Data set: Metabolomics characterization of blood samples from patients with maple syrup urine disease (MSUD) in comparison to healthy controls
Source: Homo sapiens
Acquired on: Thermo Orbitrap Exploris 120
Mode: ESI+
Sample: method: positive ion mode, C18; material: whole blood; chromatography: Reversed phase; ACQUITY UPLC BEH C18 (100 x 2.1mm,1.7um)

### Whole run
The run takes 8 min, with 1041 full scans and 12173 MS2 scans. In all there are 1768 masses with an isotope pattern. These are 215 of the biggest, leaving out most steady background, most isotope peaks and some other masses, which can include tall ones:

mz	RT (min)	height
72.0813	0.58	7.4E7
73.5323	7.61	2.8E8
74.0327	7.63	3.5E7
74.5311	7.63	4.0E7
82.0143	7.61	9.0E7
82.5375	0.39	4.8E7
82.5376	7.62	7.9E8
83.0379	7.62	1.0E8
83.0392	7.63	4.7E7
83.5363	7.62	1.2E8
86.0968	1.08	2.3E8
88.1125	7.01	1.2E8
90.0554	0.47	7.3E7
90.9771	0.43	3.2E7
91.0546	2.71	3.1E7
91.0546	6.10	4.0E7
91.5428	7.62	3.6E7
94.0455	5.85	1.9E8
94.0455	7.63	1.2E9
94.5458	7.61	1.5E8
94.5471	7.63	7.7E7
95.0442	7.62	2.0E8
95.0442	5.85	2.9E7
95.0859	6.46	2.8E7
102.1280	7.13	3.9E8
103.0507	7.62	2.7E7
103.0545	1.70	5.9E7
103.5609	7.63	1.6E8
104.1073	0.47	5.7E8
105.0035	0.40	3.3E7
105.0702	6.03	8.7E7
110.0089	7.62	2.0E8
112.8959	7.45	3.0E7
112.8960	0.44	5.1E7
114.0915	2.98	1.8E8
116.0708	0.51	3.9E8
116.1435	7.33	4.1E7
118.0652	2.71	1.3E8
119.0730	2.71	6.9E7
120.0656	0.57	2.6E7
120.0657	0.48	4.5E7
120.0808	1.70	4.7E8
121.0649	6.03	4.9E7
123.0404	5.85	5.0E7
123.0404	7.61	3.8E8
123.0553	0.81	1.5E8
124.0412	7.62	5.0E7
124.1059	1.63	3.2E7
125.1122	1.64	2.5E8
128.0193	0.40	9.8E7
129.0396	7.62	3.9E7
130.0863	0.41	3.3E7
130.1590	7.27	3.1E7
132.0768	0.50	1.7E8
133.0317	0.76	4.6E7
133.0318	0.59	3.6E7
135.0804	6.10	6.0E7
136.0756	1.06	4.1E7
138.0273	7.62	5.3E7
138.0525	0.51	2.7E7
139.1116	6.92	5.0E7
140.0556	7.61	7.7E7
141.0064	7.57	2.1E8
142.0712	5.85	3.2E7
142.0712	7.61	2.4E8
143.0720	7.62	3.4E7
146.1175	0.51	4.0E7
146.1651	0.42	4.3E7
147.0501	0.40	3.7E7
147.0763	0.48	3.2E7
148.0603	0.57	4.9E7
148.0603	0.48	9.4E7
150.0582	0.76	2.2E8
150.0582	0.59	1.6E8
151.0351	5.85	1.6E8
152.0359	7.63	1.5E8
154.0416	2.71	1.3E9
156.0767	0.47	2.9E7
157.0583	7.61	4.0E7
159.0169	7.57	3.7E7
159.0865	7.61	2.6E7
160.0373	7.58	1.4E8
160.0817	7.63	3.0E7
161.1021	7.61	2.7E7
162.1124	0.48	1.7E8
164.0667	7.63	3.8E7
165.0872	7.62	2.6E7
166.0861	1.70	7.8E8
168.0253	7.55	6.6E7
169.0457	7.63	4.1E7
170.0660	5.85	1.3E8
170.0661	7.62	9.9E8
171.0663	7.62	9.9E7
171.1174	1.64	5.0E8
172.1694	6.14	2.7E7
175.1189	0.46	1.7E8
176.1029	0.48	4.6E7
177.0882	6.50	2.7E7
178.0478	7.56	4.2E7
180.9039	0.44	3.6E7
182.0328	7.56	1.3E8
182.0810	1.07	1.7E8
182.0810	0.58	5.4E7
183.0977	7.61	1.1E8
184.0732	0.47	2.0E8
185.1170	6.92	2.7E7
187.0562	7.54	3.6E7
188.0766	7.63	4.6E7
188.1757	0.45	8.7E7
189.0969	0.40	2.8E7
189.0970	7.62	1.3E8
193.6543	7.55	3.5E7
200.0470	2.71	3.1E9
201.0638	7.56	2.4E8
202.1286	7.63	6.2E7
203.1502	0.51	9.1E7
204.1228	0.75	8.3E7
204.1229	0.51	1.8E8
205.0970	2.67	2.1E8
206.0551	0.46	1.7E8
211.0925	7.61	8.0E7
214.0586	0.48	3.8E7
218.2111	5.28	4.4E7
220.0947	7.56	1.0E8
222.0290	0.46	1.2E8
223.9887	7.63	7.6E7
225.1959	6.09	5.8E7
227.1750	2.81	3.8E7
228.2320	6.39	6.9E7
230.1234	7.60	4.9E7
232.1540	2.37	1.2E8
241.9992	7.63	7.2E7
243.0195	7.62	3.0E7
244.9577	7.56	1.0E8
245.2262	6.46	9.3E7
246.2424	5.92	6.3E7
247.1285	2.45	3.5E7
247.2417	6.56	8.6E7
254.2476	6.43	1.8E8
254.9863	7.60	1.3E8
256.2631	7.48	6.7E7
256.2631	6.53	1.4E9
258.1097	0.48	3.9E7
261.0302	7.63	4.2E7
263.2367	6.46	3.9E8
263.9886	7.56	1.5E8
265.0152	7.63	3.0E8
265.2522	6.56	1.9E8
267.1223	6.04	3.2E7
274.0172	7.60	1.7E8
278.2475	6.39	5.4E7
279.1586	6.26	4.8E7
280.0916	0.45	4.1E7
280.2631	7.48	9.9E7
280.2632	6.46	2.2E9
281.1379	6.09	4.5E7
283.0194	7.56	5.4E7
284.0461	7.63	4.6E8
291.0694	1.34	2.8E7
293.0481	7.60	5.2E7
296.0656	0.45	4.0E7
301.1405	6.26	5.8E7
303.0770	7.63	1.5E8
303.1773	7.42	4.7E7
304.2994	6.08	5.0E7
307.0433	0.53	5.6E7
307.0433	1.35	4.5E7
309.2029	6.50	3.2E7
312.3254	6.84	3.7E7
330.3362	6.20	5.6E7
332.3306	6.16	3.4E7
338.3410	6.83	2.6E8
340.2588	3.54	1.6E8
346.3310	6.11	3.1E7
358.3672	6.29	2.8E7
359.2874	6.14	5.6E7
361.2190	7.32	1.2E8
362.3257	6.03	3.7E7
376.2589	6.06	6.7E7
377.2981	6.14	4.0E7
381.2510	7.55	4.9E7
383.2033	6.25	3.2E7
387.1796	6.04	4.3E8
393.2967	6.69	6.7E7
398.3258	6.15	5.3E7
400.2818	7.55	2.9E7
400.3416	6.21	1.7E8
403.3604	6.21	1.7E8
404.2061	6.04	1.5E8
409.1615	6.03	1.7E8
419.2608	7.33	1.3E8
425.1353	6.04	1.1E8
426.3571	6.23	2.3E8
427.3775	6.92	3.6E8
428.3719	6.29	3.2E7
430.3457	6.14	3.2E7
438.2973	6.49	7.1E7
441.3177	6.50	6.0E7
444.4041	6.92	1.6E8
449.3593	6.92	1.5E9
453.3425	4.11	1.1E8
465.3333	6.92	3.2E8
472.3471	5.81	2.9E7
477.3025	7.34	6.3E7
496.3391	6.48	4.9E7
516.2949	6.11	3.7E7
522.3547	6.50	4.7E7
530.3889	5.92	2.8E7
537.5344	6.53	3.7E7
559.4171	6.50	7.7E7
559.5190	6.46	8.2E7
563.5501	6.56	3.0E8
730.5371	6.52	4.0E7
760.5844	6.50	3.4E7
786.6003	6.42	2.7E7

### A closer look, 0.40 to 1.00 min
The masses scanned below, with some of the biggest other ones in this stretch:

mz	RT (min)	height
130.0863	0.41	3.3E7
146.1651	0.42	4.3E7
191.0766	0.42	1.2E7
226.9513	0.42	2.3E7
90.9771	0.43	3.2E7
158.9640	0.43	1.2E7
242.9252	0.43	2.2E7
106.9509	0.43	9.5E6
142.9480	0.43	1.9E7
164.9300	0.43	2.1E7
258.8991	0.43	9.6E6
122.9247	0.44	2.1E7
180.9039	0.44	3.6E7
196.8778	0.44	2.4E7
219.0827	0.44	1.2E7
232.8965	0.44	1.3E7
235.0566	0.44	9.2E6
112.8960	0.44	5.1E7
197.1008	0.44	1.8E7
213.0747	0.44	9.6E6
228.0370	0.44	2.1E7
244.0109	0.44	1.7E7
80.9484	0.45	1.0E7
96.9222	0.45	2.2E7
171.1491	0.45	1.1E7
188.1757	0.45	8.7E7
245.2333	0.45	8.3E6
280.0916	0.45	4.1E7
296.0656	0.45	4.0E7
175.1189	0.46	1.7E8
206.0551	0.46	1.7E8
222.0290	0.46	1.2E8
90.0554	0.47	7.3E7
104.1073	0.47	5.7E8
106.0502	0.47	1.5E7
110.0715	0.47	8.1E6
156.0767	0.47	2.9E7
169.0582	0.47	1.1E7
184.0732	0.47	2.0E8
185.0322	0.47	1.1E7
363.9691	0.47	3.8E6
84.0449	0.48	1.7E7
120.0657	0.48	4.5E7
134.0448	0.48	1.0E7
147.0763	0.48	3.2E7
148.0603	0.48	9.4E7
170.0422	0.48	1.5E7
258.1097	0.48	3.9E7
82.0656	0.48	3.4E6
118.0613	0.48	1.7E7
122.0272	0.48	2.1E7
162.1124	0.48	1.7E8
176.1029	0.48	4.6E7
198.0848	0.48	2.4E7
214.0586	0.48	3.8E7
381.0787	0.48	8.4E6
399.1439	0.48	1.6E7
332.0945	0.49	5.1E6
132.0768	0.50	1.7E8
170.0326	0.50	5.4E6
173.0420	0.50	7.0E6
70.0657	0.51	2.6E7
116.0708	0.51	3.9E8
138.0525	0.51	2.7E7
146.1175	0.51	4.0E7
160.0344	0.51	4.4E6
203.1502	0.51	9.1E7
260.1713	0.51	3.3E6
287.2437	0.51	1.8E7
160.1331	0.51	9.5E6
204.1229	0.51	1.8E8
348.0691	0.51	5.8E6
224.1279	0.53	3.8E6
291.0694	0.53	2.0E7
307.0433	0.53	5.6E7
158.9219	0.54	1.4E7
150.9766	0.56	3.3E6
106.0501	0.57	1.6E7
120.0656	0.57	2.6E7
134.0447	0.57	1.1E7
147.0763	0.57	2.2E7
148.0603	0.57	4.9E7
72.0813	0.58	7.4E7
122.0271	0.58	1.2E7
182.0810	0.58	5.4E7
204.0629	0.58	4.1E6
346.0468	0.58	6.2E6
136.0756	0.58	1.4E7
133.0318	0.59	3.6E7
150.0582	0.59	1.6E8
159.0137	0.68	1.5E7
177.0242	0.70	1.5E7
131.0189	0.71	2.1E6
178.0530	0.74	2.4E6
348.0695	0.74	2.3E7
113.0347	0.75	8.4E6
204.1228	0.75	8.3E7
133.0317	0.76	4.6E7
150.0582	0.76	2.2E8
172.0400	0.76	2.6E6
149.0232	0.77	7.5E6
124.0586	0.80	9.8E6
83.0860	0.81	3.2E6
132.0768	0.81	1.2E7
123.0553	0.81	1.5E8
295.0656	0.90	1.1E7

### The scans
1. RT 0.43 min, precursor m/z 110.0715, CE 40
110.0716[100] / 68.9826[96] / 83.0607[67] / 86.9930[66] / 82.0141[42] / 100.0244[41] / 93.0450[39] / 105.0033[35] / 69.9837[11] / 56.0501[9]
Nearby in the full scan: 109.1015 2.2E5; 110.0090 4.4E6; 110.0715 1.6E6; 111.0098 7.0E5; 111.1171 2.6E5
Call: Mass differences fit NH3 to 93.0450, HCN to 83.0607. Fragments: 93.0450 C5H5N2+, 83.0607 C4H7N2+, 56.0501 C3H6N+. The ion is C5H8N3+. Possibly formed in the source. Some main peaks are unassigned, so the spectrum may be mixed. The spectrum may be mixed.

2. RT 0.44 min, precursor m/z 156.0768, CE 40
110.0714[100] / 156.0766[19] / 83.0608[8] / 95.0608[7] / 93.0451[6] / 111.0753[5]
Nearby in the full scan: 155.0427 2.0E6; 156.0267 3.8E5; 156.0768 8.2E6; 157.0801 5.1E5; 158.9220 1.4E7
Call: C6H9N3O2, seen as [M+H]+. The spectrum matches histidine, C(c1cnc[nH]1)C(N)C(=O)O (MSI level 2).

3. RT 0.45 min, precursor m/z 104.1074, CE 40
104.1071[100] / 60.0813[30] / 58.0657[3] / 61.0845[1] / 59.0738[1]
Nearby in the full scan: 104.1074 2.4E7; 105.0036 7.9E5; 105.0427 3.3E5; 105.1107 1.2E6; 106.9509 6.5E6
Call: Choline, C[N+](C)(C)CCO; C5H14NO, [M]+. No standard was run. Estimated probability 0.93. Likely class: Organonitrogen compounds.
Structure candidates for C5H14NO [M]+, most likely first:
- Choline, C[N+](C)(C)CCO: 0.93
- none of these: 0.07

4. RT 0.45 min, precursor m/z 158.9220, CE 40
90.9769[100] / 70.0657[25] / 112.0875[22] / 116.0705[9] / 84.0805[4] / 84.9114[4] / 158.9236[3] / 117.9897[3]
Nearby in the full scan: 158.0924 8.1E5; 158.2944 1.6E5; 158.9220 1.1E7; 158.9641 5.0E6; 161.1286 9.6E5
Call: Likely inorganic or metal-containing ion. A better scan would help confirm this. Estimated probability 0.78.

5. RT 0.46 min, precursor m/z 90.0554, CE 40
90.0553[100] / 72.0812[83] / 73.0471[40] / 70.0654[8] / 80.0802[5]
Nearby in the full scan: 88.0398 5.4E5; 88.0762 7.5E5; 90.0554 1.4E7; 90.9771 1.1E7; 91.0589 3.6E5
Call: Likely siloxane background ion. A better scan would help confirm this. Estimated probability 0.93.

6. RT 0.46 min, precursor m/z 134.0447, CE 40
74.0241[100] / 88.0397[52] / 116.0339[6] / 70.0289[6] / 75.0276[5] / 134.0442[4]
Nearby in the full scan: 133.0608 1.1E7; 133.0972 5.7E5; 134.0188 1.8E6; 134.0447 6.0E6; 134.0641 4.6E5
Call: Assigned ions: 88.0397 C3H6NO2+, 74.0241 C2H4NO2+. Aspartic acid, NC(CC(=O)O)C(=O)O; C4H7NO4, [M+H]+. No standard was run. Estimated probability 0.97. Likely class: Carboxylic acids and derivatives.
Structure candidates for C4H7NO4 [M+H]+, most likely first:
- Aspartic acid, NC(CC(=O)O)C(=O)O: 0.97
- none of these: 0.03

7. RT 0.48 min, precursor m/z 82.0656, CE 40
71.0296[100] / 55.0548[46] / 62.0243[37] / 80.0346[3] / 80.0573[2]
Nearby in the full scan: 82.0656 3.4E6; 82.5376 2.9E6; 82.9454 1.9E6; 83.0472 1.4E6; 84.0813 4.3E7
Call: Mass differences fit HCN to 55.0548. Low-mass fragments fit 55.0548 C4H7+. Formula: undetermined. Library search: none. The spectrum may be mixed.

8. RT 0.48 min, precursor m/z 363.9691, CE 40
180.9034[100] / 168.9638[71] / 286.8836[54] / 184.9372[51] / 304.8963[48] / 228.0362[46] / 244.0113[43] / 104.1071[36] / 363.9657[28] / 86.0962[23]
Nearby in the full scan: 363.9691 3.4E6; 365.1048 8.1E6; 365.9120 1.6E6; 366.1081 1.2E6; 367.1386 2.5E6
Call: Likely inorganic or metal-containing ion. Estimated probability 0.80.

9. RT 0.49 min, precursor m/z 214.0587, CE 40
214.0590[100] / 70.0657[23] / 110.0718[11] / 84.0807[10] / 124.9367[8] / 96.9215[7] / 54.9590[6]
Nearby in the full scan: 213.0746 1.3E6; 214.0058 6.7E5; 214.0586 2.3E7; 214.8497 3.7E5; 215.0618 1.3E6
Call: [M+K]+ of C6H13N3O3, probably Citrulline, NC(=O)NCCCC(N)C(=O)O. Estimated probability 0.89. Likely class: Carboxylic acids and derivatives. Another ion of the same compound would help confirm this.

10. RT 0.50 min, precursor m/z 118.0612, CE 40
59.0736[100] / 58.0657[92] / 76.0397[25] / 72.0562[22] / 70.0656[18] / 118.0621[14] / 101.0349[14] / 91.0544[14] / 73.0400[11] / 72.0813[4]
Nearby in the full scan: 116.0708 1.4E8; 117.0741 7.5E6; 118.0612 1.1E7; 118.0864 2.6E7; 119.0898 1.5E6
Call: Assigned product ions: 101.0349 C3H5N2O2+, 76.0397 C2H6NO2+, 73.0400 C2H5N2O+. Ion C3H8N3O2+, likely [M+H]+ of C3H7N3O2; structure open. The spectrum may be mixed.

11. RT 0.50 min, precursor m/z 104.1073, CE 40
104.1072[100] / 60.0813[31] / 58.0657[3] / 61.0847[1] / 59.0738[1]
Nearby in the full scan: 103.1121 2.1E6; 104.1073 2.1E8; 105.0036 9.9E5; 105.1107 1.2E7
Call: Assigned ions: 60.0813 C3H10N+, 58.0657 C3H8N+. The ion is C5H14NO+. Estimated probability 1.00. Likely class: Organonitrogen compounds. Possibly formed in the source.

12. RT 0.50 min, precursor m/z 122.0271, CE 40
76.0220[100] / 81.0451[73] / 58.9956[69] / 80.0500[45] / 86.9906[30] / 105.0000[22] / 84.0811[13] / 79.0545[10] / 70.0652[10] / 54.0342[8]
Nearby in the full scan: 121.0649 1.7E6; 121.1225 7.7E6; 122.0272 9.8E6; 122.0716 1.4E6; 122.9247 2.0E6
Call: Assigned ions: 86.9906 C3H3OS+, 76.0220 C2H6NS+, 58.9956 C2H3S+. Cysteine, NC(CS)C(=O)O; C3H7NO2S, [M+H]+. No standard was run. Estimated probability 0.93. Likely class: Carboxylic acids and derivatives.
Structure candidates for C3H7NO2S [M+H]+, most likely first:
- Cysteine, NC(CS)C(=O)O: 0.93
- none of these: 0.07

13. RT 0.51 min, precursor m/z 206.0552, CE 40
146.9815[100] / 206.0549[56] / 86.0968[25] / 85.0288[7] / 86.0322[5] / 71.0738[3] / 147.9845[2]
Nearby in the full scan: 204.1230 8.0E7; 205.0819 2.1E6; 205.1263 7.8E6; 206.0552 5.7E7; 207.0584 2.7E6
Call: Mass differences fit C3H9N to 146.9815. Fragments: 146.9815 C2H5NaO4P+, 86.0968 C5H12N+. [M+Na]+ of C5H14NO4P, probably Phosphocholine, C[N+](C)(C)CCOP(=O)([O-])O. Estimated probability 0.90.
Structure candidates for C5H14NO4P [M+Na]+, most likely first:
- Phosphocholine, C[N+](C)(C)CCOP(=O)([O-])O: 0.90
- none of these: 0.10

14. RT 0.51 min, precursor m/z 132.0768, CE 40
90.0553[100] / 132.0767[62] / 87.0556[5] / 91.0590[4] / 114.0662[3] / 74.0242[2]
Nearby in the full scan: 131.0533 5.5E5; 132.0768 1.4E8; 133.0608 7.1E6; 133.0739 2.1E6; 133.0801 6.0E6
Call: Fragment formulas: 90.0553 C3H8NO2+, 87.0556 C3H7N2O+. [M+H]+ of C4H9N3O2, probably Creatine, CN(CC(=O)O)C(=N)N. Estimated probability 0.86.
Structure candidates for C4H9N3O2 [M+H]+, most likely first:
- Creatine, CN(CC(=O)O)C(=N)N: 0.86
- none of these: 0.14

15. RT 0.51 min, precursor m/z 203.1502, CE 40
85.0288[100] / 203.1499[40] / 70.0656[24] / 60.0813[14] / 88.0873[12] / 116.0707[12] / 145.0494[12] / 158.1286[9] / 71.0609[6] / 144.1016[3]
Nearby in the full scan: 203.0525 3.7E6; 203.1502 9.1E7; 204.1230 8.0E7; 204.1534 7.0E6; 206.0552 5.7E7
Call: Peaks explained: 158.1286 C7H16N3O+, 116.0707 C5H10NO2+, 88.0873 C3H10N3+, 85.0288 C4H5O2+, 70.0656 C4H8N+, 60.0813 C3H10N+. Ion C8H19N4O2+, likely [M+H]+ of C8H18N4O2; structure open. Estimated probability 0.80. Likely class: Carboxylic acids and derivatives.
Structure candidates for C8H18N4O2 [M+H]+, most likely first:
- Symmetric dimethylarginine, CN=C(NC)NCCCC(N)C(=O)O: 0.21
- none of these: 0.79

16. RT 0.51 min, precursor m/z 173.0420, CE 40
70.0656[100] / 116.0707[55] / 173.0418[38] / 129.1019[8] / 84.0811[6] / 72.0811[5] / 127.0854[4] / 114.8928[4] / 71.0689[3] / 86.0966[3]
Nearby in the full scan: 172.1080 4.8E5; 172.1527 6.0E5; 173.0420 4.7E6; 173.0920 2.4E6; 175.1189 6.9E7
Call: Formula: undetermined. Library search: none.

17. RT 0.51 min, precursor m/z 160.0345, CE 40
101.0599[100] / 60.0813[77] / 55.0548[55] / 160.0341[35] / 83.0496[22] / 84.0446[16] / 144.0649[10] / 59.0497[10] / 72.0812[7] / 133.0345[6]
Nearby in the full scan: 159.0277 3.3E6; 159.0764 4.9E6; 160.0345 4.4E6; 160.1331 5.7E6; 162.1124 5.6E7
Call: Formula: undetermined. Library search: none. The spectrum may be mixed.

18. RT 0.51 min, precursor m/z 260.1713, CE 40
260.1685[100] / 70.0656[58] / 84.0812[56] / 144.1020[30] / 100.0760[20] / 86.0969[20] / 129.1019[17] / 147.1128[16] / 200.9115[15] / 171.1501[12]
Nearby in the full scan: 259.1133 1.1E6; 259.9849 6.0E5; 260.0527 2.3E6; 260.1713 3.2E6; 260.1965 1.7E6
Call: Low-mass fragments fit 147.1128 C6H15N2O2+, 129.1019 C6H13N2O+. Tentative formulas, best first: C10H22N5O3+ 0.16. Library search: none. The spectrum may be mixed.

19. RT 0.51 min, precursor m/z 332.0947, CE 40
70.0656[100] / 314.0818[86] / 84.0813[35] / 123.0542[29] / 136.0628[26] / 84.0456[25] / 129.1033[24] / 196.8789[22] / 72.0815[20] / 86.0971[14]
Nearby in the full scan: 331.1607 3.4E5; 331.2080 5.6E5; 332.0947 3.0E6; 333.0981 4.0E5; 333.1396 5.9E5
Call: Low-mass fragments fit 84.0813 C5H10N+, 70.0656 C4H8N+. Often a marker: 84.0813 (lysine or pipecolate immonium), 70.0656 (proline immonium); isomers are possible. Formula: undetermined. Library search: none.

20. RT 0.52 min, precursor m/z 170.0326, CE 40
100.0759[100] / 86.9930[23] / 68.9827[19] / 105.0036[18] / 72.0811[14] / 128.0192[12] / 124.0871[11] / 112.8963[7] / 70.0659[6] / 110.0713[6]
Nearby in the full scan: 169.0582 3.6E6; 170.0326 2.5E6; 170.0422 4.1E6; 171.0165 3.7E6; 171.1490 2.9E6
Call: Comes out with scan 14, and the two masses fit one molecule, C4H9N3O2, as [M+H]+ there and [M+K]+ here. That would make the ion C4H9KN3O2+.

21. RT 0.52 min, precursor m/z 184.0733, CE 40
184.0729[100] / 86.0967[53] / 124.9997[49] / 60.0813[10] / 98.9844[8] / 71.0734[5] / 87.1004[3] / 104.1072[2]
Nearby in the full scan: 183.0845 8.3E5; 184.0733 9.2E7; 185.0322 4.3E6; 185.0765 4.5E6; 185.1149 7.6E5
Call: Comes out with scan 13, and the two masses fit one molecule, C5H14NO4P, as [M+Na]+ there and [M+H]+ here. That would make the ion C5H15NO4P+.

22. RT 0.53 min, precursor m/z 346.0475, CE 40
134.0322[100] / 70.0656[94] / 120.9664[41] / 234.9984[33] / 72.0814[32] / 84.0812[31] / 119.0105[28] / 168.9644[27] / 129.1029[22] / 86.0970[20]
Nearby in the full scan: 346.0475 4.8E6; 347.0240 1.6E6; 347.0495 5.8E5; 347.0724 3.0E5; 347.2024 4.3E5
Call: Low-mass fragments fit 129.1029 C6H13N2O+, 86.0970 C5H12N+, 84.0812 C5H10N+, 72.0814 C4H10N+, 70.0656 C4H8N+. Often a marker: 86.0970 (leucine or isoleucine immonium), 84.0812 (lysine or pipecolate immonium), 70.0656 (proline immonium); isomers are possible. Formula: undetermined. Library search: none.

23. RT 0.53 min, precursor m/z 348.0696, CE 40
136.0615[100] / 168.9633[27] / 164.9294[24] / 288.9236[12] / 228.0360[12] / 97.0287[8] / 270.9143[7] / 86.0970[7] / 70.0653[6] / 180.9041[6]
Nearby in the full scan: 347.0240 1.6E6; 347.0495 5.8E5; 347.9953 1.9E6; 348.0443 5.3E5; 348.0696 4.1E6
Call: Fragment formulas: 97.0287 C5H5O2+, 86.0970 C5H12N+. The ion is C10H15N5O7P+. Estimated probability 0.97.
Structure candidates for C10H14N5O7P [M+H]+, most likely first:
- adenosine 5'-monophosphate, Nc1ncnc2c1ncn2C1OC(COP(=O)(O)O)C(O)C1O: 0.28
- 2'-Adenylic acid, Nc1ncnc2c1ncn2C1OC(CO)C(O)C1OP(=O)(O)O: 0.07
- Alpha-adenosine monophosphate, Nc1ncnc2ncn(C3OC(COP(=O)(O)O)C(O)C3O)c12: 0.05
- 3'-AMP, Nc1ncnc2c1ncn2C1OC(CO)C(OP(=O)(O)O)C1O: 0.04
- 7-(5-O-phosphono-ribofuranosyl)-7H-purin-2-amine, N=c1nc2ncn(C3OC(COP(=O)(O)O)C(O)C3O)c2c[nH]1: 0.03
- none of these: 0.53

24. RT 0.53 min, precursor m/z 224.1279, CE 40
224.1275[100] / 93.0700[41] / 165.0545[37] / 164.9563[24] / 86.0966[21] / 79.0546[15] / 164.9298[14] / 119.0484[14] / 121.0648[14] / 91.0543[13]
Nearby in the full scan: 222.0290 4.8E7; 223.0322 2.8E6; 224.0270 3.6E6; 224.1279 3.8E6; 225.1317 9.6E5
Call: Peaks explained: 165.0545 C9H9O3+, 121.0648 C8H9O+, 119.0484 C8H7O+, 93.0700 C7H9+, 86.0966 C5H12N+, 79.0546 C6H7+. The ion is C12H18NO3+. Estimated probability 1.00.
Structure candidates for C12H18NO3 [M]+, most likely first:
- tyrosine betaine, C[N+](C)(C)C(Cc1ccc(O)cc1)C(=O)O: 0.10
- C[N+](C)(C)CC(OC(=O)O)c1ccccc1 (in silico): 0.05
- none of these: 0.85

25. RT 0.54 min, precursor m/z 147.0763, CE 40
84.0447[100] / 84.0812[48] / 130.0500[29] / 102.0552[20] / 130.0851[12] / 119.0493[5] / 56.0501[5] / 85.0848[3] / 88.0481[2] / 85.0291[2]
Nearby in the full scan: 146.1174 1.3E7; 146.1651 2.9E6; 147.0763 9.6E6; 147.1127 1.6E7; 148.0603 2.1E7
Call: Neutral losses: H3N (ammonia) to 130.0500, CH3NO (formamide (or NH3 + CO)) to 102.0552. Formula C5H10N2O3, ion [M+H]+. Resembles Glutamine (NC(CCC(N)=O)C(=O)O) but not peak for peak; possibly an isomer.

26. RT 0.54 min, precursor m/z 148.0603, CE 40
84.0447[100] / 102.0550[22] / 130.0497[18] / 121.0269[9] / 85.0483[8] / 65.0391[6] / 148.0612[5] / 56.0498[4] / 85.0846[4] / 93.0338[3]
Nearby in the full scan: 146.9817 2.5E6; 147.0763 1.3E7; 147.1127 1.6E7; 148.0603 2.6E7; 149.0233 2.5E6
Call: Losses: H2O (water) to 130.0497, CH2O2 (formic acid (or H2O + CO)) to 102.0550. [M+H]+, C5H9NO4, NC(CCC(=O)O)C(=O)O, glutamic acid [level 2]. Compound class: Carboxylic acids and derivatives.

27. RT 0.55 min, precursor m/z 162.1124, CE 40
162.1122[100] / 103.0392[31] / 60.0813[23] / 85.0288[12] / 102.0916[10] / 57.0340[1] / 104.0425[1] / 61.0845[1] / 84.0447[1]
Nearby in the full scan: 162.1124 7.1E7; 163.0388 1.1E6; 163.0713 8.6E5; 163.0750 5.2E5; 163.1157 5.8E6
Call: Fragments: 103.0392 C4H7O3+, 60.0813 C3H10N+. The ion is C7H16NO3+. Estimated probability 1.00. Likely class: Organonitrogen compounds.

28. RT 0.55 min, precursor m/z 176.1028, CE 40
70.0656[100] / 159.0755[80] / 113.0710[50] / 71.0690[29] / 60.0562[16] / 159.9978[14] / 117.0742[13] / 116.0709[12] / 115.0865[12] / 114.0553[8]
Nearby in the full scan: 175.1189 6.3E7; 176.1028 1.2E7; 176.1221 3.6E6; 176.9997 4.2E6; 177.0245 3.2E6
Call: Appears at about the same time as scan 9, and together they fit one molecule, C6H13N3O3, as [M+K]+ there and [M+H]+ here. Peaks explained: 113.0710 C5H9N2O+, 70.0656 C4H8N+. Neutral formula C6H13N3O3 ([M+H]+); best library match Citrulline, SMILES NC(=O)NCCCC(N)C(=O)O.

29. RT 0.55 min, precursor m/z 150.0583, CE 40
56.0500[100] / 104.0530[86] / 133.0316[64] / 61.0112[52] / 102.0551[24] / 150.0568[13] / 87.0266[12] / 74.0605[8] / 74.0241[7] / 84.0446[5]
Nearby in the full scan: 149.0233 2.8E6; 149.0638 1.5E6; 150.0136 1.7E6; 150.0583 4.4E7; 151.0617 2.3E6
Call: Fragment formulas: 133.0316 C5H9O2S+, 104.0530 C4H10NS+, 102.0551 C4H8NO2+, 87.0266 C4H7S+, 61.0112 C2H5S+, 56.0500 C3H6N+. [M+H]+, C5H11NO2S, C(=O)(O)C(N)CCSC, Methionine [level 2] Stereochemistry is not determined. Compound class: Organic acids and derivatives > Carboxylic acids and derivatives.

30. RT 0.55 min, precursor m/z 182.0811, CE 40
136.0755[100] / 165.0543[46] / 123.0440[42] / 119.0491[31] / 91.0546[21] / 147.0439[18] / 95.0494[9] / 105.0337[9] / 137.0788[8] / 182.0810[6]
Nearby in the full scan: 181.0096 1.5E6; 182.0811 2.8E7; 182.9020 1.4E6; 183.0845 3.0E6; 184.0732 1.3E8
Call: Assigned product ions: 165.0543 C9H9O3+, 136.0755 C8H10NO+, 123.0440 C7H7O2+. The ion is C9H12NO3+. Estimated probability 1.00. Likely class: Carboxylic acids and derivatives.

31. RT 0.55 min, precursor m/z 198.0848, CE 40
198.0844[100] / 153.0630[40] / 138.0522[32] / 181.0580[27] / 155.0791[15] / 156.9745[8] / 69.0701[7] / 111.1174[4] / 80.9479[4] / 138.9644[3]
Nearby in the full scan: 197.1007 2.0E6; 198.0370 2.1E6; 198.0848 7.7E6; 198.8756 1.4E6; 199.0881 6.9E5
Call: Appears at about the same time as scan 9, and the two masses fit one molecule, C6H13N3O3, as [M+K]+ there and [M+Na]+ here. Fragments: 181.0580 C6H10N2NaO3+, 153.0630 C5H10N2NaO2+, 138.0522 C5H9NNaO2+. Putatively Citrulline (C6H13N3O3, [M+Na]+): NC(=O)NCCCC(N)C(=O)O

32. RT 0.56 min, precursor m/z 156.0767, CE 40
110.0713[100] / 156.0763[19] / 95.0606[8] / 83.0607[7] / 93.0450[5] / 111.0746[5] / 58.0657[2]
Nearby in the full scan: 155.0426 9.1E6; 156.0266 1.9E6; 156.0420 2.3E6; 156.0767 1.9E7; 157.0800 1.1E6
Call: Assigned ions: 110.0713 C5H8N3+, 95.0606 C5H7N2+, 93.0450 C5H5N2+, 83.0607 C4H7N2+. C6H9N3O2, seen as [M+H]+. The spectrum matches histidine, NC(Cc1cnc[nH]1)C(=O)O (MSI level 2). Belongs to Organic acids and derivatives > Carboxylic acids and derivatives.

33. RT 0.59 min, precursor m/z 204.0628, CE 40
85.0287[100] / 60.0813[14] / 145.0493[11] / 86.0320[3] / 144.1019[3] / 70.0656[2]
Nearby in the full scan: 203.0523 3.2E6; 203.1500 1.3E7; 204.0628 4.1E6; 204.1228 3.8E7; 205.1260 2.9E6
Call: [M+Na]+ of C9H11NO3, probably Tyrosine, NC(Cc1ccc(O)cc1)C(=O)O. Estimated probability 0.84. Likely class: Carboxylic acids and derivatives. Another ion of the same compound would help confirm this. The spectrum may be mixed.

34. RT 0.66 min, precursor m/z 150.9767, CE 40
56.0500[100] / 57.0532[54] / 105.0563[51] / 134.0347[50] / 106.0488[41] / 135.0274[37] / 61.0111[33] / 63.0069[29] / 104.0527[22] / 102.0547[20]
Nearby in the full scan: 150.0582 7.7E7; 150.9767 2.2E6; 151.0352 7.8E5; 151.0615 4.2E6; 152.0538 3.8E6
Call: Formula: undetermined. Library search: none. The spectrum may be mixed.

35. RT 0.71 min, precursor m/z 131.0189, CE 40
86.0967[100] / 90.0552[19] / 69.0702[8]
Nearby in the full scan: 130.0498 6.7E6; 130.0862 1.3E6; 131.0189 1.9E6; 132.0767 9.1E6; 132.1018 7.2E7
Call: Formula: undetermined. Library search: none.

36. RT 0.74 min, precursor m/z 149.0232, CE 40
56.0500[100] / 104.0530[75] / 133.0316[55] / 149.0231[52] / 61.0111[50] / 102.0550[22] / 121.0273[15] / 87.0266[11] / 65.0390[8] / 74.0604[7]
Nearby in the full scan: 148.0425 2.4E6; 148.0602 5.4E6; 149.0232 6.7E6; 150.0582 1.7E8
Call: Ion formula probably C8H5O3+. Possibly formed in the source. Some main peaks are unassigned, so the spectrum may be mixed.

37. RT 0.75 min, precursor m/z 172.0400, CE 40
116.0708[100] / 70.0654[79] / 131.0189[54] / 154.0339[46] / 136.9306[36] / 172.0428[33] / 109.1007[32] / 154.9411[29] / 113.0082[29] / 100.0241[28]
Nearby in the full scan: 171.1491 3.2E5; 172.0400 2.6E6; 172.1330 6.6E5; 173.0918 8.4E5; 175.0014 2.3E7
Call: The ion is C5H11NNaO2S+. Another ion of the same compound would help confirm this.

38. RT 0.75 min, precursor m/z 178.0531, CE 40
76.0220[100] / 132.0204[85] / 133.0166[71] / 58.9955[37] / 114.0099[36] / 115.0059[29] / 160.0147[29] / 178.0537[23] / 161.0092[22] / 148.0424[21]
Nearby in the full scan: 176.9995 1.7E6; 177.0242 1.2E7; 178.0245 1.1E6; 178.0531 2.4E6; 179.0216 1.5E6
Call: Mass differences fit CH2O to 148.0424. Assigned ions: 148.0424 C5H10NO2S+, 76.0220 C2H6NS+, 58.9955 C2H3S+. Ion formula probably C6H12NO3S+.

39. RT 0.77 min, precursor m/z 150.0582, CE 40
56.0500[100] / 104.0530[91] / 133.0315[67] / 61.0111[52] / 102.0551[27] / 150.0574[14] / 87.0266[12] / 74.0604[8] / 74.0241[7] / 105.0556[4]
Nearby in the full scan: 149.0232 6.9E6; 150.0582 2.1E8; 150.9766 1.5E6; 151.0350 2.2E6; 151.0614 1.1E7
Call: Appears at about the same time as scan 37, and the two masses fit one molecule, C5H11NO2S, as [M+Na]+ there and [M+H]+ here. Neutral losses: H3N (ammonia) to 133.0315, CH2O2 (formic acid (or H2O + CO)) to 104.0530. [M+H]+ of Methionine (C5H11NO2S); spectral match. C(N)(CCSC)C(=O)O

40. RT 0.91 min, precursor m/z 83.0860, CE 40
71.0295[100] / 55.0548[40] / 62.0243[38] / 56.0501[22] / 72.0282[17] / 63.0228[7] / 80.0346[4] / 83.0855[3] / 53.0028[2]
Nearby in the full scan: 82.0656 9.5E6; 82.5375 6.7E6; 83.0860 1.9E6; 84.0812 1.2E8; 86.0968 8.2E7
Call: Mass differences fit C2H4 to 55.0548. Low-mass fragments fit 55.0548 C4H7+. Formula: undetermined. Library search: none. The spectrum may be mixed.

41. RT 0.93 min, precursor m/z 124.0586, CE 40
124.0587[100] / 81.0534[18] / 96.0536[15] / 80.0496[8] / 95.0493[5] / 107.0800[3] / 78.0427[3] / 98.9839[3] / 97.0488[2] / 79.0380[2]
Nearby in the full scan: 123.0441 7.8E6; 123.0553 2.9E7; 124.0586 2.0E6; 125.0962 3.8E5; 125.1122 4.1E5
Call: Mass differences fit HCN to 97.0488, HNCO to 81.0534, CH3NO to 79.0380. Ion formula probably C6H7N2O+. The selected precursor is its M+1 isotope peak.

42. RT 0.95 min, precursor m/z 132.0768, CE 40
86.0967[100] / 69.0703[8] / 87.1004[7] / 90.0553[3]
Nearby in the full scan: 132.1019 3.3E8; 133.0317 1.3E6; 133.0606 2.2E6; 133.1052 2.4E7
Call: Ion formula probably C4H10N3O2+. This spectrum alone may not be enough to confirm it. Some main peaks are unassigned, so the spectrum may be mixed. The spectrum may be mixed.

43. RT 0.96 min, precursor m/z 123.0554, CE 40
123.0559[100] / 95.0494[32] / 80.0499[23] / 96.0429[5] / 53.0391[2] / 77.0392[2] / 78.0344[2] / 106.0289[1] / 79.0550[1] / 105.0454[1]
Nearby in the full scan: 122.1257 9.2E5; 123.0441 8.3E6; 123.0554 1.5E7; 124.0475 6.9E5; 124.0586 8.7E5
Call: Mass differences fit HNCO to 80.0499. The ion is C6H7N2O+.

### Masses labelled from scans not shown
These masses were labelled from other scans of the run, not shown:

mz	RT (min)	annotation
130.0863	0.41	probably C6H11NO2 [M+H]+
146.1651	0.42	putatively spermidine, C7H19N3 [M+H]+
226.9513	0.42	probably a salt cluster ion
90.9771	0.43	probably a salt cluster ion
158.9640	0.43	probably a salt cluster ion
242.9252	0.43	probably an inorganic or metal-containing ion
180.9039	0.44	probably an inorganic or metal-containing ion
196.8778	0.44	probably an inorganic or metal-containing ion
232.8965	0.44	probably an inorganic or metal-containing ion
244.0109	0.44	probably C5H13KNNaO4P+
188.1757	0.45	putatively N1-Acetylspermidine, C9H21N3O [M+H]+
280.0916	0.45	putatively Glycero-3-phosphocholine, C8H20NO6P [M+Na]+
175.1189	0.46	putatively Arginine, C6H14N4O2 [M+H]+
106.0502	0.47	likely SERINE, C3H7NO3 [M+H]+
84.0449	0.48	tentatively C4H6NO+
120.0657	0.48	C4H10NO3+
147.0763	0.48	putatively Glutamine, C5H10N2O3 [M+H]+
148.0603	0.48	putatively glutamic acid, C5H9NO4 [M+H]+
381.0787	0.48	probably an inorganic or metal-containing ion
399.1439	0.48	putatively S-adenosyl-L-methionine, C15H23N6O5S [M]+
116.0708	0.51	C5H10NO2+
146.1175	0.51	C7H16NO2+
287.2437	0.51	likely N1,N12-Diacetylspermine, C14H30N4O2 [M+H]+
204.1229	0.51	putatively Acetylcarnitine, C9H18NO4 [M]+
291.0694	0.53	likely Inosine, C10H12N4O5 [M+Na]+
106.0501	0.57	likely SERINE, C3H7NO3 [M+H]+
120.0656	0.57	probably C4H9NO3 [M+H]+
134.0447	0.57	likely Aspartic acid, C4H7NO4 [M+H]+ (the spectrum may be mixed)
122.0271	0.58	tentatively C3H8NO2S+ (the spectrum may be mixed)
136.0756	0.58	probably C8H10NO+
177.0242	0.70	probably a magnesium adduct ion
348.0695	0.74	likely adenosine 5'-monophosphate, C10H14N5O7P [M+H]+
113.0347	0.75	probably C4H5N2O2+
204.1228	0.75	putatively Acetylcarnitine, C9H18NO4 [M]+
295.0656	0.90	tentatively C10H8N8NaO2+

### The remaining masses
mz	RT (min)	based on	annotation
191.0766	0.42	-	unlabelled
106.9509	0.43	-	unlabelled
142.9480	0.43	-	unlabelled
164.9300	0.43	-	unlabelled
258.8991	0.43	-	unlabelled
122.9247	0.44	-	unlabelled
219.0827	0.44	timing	probably [M+2Na-H]+ of the molecule that gives 175.1189 (putatively Arginine)
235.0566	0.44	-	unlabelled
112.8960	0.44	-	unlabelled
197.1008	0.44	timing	probably [M+Na]+ of the molecule that gives 175.1189 (putatively Arginine)
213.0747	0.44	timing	probably [M+K]+ of the molecule that gives 175.1189 (putatively Arginine)
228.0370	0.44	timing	probably [M+2Na-H]+ of the molecule that gives 206.0551 (likely Phosphocholine)
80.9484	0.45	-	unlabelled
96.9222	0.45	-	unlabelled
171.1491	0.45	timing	probably [M+H-NH3]+ of the molecule that gives 188.1757 (putatively N1-Acetylspermidine)
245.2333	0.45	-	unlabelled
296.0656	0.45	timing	probably [M+K]+ of the molecule that gives 280.0916 (putatively Glycero-3-phosphocholine)
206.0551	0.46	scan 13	likely Phosphocholine, C5H14NO4P [M+Na]+
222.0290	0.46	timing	probably [M+K]+ of the molecule that gives 206.0551 (likely Phosphocholine)
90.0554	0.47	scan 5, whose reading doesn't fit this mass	unlabelled
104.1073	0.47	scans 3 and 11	Choline, C5H14NO [M]+
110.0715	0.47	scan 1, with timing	C5H8N3+, probably an in-source fragment of the molecule that gives 156.0767 (putatively histidine)
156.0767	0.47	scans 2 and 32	putatively histidine, C6H9N3O2 [M+H]+
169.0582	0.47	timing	probably [M+Na]+ of the molecule that gives 147.0763 (putatively Glutamine)
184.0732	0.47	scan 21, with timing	probably [M+H]+ of the molecule that gives 206.0551 (likely Phosphocholine)
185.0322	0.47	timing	probably [M+K]+ of the molecule that gives 147.0763 (putatively Glutamine)
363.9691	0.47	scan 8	probably an inorganic or metal-containing ion
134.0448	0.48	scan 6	Aspartic acid, C4H7NO4 [M+H]+
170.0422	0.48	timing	probably [M+Na]+ of the molecule that gives 148.0603 (putatively glutamic acid)
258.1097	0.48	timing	probably [M+H]+ of the molecule that gives 280.0916 (putatively Glycero-3-phosphocholine)
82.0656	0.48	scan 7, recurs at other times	unlabelled (perhaps background, or a peak's tail)
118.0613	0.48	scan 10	probably C3H7N3O2 [M+H]+ (the spectrum may be mixed)
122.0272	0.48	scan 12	Cysteine, C3H7NO2S [M+H]+
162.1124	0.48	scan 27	C7H16NO3+
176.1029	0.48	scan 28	putatively Citrulline, C6H13N3O3 [M+H]+
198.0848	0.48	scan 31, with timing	probably [M+Na]+ of the molecule that gives 176.1029 (putatively Citrulline)
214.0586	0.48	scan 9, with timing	probably [M+K]+ of the molecule that gives 176.1029 (putatively Citrulline)
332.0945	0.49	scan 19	unlabelled
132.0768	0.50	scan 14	likely Creatine, C4H9N3O2 [M+H]+
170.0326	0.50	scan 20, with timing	probably [M+K]+ of the molecule that gives 132.0768 (likely Creatine)
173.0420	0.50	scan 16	unlabelled
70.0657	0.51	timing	probably an in-source fragment of the molecule that gives 203.1502 (C8H18N4O2)
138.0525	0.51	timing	probably [M+Na]+ of the molecule that gives 116.0708 (C5H9NO2)
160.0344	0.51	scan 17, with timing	probably [M+2Na-H]+ of the molecule that gives 116.0708 (C5H9NO2)
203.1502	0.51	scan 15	probably C8H18N4O2 [M+H]+
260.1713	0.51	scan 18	unlabelled
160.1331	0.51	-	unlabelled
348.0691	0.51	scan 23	C10H15N5O7P+
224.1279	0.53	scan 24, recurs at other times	C12H18NO3+ (perhaps background, or a peak's tail)
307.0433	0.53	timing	probably [M+K]+ of the molecule that gives 291.0694 (likely Inosine)
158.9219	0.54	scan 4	probably an inorganic or metal-containing ion
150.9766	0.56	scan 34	unlabelled
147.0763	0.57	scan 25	tentatively Glutamine or an isomer, C5H10N2O3 [M+H]+
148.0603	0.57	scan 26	putatively glutamic acid, C5H9NO4 [M+H]+
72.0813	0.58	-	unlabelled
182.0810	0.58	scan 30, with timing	probably [M+H]+ of the molecule that gives 204.0629 (likely Tyrosine)
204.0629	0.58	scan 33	likely Tyrosine, C9H11NO3 [M+Na]+ (the spectrum may be mixed)
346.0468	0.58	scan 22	unlabelled
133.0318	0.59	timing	probably [M+H-NH3]+ of the molecule that gives 150.0582 (putatively Methionine)
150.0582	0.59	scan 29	putatively Methionine, C5H11NO2S [M+H]+
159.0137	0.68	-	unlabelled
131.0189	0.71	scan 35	unlabelled
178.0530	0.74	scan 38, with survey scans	probably an isotope peak of 176.0551, and not the ion that its scan alone suggests
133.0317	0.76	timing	probably [M+H-NH3]+ of the molecule that gives 150.0582 (putatively Methionine)
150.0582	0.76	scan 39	putatively Methionine, C5H11NO2S [M+H]+
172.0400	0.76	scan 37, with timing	probably [M+Na]+ of the molecule that gives 150.0582 (putatively Methionine)
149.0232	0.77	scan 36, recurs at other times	tentatively C8H5O3+ (the spectrum may be mixed) (perhaps background, or a peak's tail)
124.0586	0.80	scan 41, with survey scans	probably an isotope peak of 123.0553
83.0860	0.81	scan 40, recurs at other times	unlabelled (perhaps background, or a peak's tail)
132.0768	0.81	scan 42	tentatively C4H10N3O2+ (the spectrum may be mixed)
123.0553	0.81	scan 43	probably C6H7N2O+

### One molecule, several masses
- At 0.45 min, 2 masses probably come from one molecule, putatively N1-Acetylspermidine (C9H21N3O): 188.1757 [M+H]+ and 171.1491 [M+H-NH3]+.
- At 0.45 min, 3 masses probably come from one molecule, putatively Glycero-3-phosphocholine (C8H20NO6P): 280.0916 [M+Na]+, 258.1097 [M+H]+ and 296.0656 [M+K]+.
- At 0.46 min, 4 masses probably come from one molecule, likely Phosphocholine (C5H14NO4P): 206.0551 [M+Na]+, 184.0732 [M+H]+, 222.0290 [M+K]+ and 228.0370 [M+2Na-H]+.
- At 0.46 min, 4 masses probably come from one molecule, putatively Arginine (C6H14N4O2): 175.1189 [M+H]+, 197.1008 [M+Na]+, 213.0747 [M+K]+ and 219.0827 [M+2Na-H]+.
- At 0.47 min, 2 masses probably come from one molecule, putatively histidine (C6H9N3O2): 156.0767 [M+H]+ and 110.0715 fragment.
- At 0.48 min, 2 masses probably come from one molecule, putatively glutamic acid (C5H9NO4): 148.0603 [M+H]+ and 170.0422 [M+Na]+.
- At 0.48 min, 3 masses probably come from one molecule, putatively Glutamine (C5H10N2O3): 147.0763 [M+H]+, 169.0582 [M+Na]+ and 185.0322 [M+K]+.
- At 0.48 min, 3 masses probably come from one molecule, putatively Citrulline (C6H13N3O3): 176.1029 [M+H]+, 198.0848 [M+Na]+ and 214.0586 [M+K]+.
- At 0.50 min, 2 masses probably come from one molecule, likely Creatine (C4H9N3O2): 132.0768 [M+H]+ and 170.0326 [M+K]+.
- At 0.51 min, 2 masses probably come from one molecule, C8H18N4O2: 203.1502 [M+H]+ and 70.0657 fragment.
- At 0.51 min, 3 masses probably come from one molecule, C5H9NO2: 116.0708 [M+H]+, 138.0525 [M+Na]+ and 160.0344 [M+2Na-H]+.
- At 0.53 min, 2 masses probably come from one molecule, likely Inosine (C10H12N4O5): 291.0694 [M+Na]+ and 307.0433 [M+K]+.
- At 0.58 min, 2 masses probably come from one molecule, likely Tyrosine (C9H11NO3): 204.0629 [M+Na]+ and 182.0810 [M+H]+.
- At 0.59 min, 2 masses probably come from one molecule, putatively Methionine (C5H11NO2S): 150.0582 [M+H]+ and 133.0318 [M+H-NH3]+.
- At 0.76 min, 3 masses probably come from one molecule, putatively Methionine (C5H11NO2S): 150.0582 [M+H]+, 172.0400 [M+Na]+ and 133.0317 [M+H-NH3]+.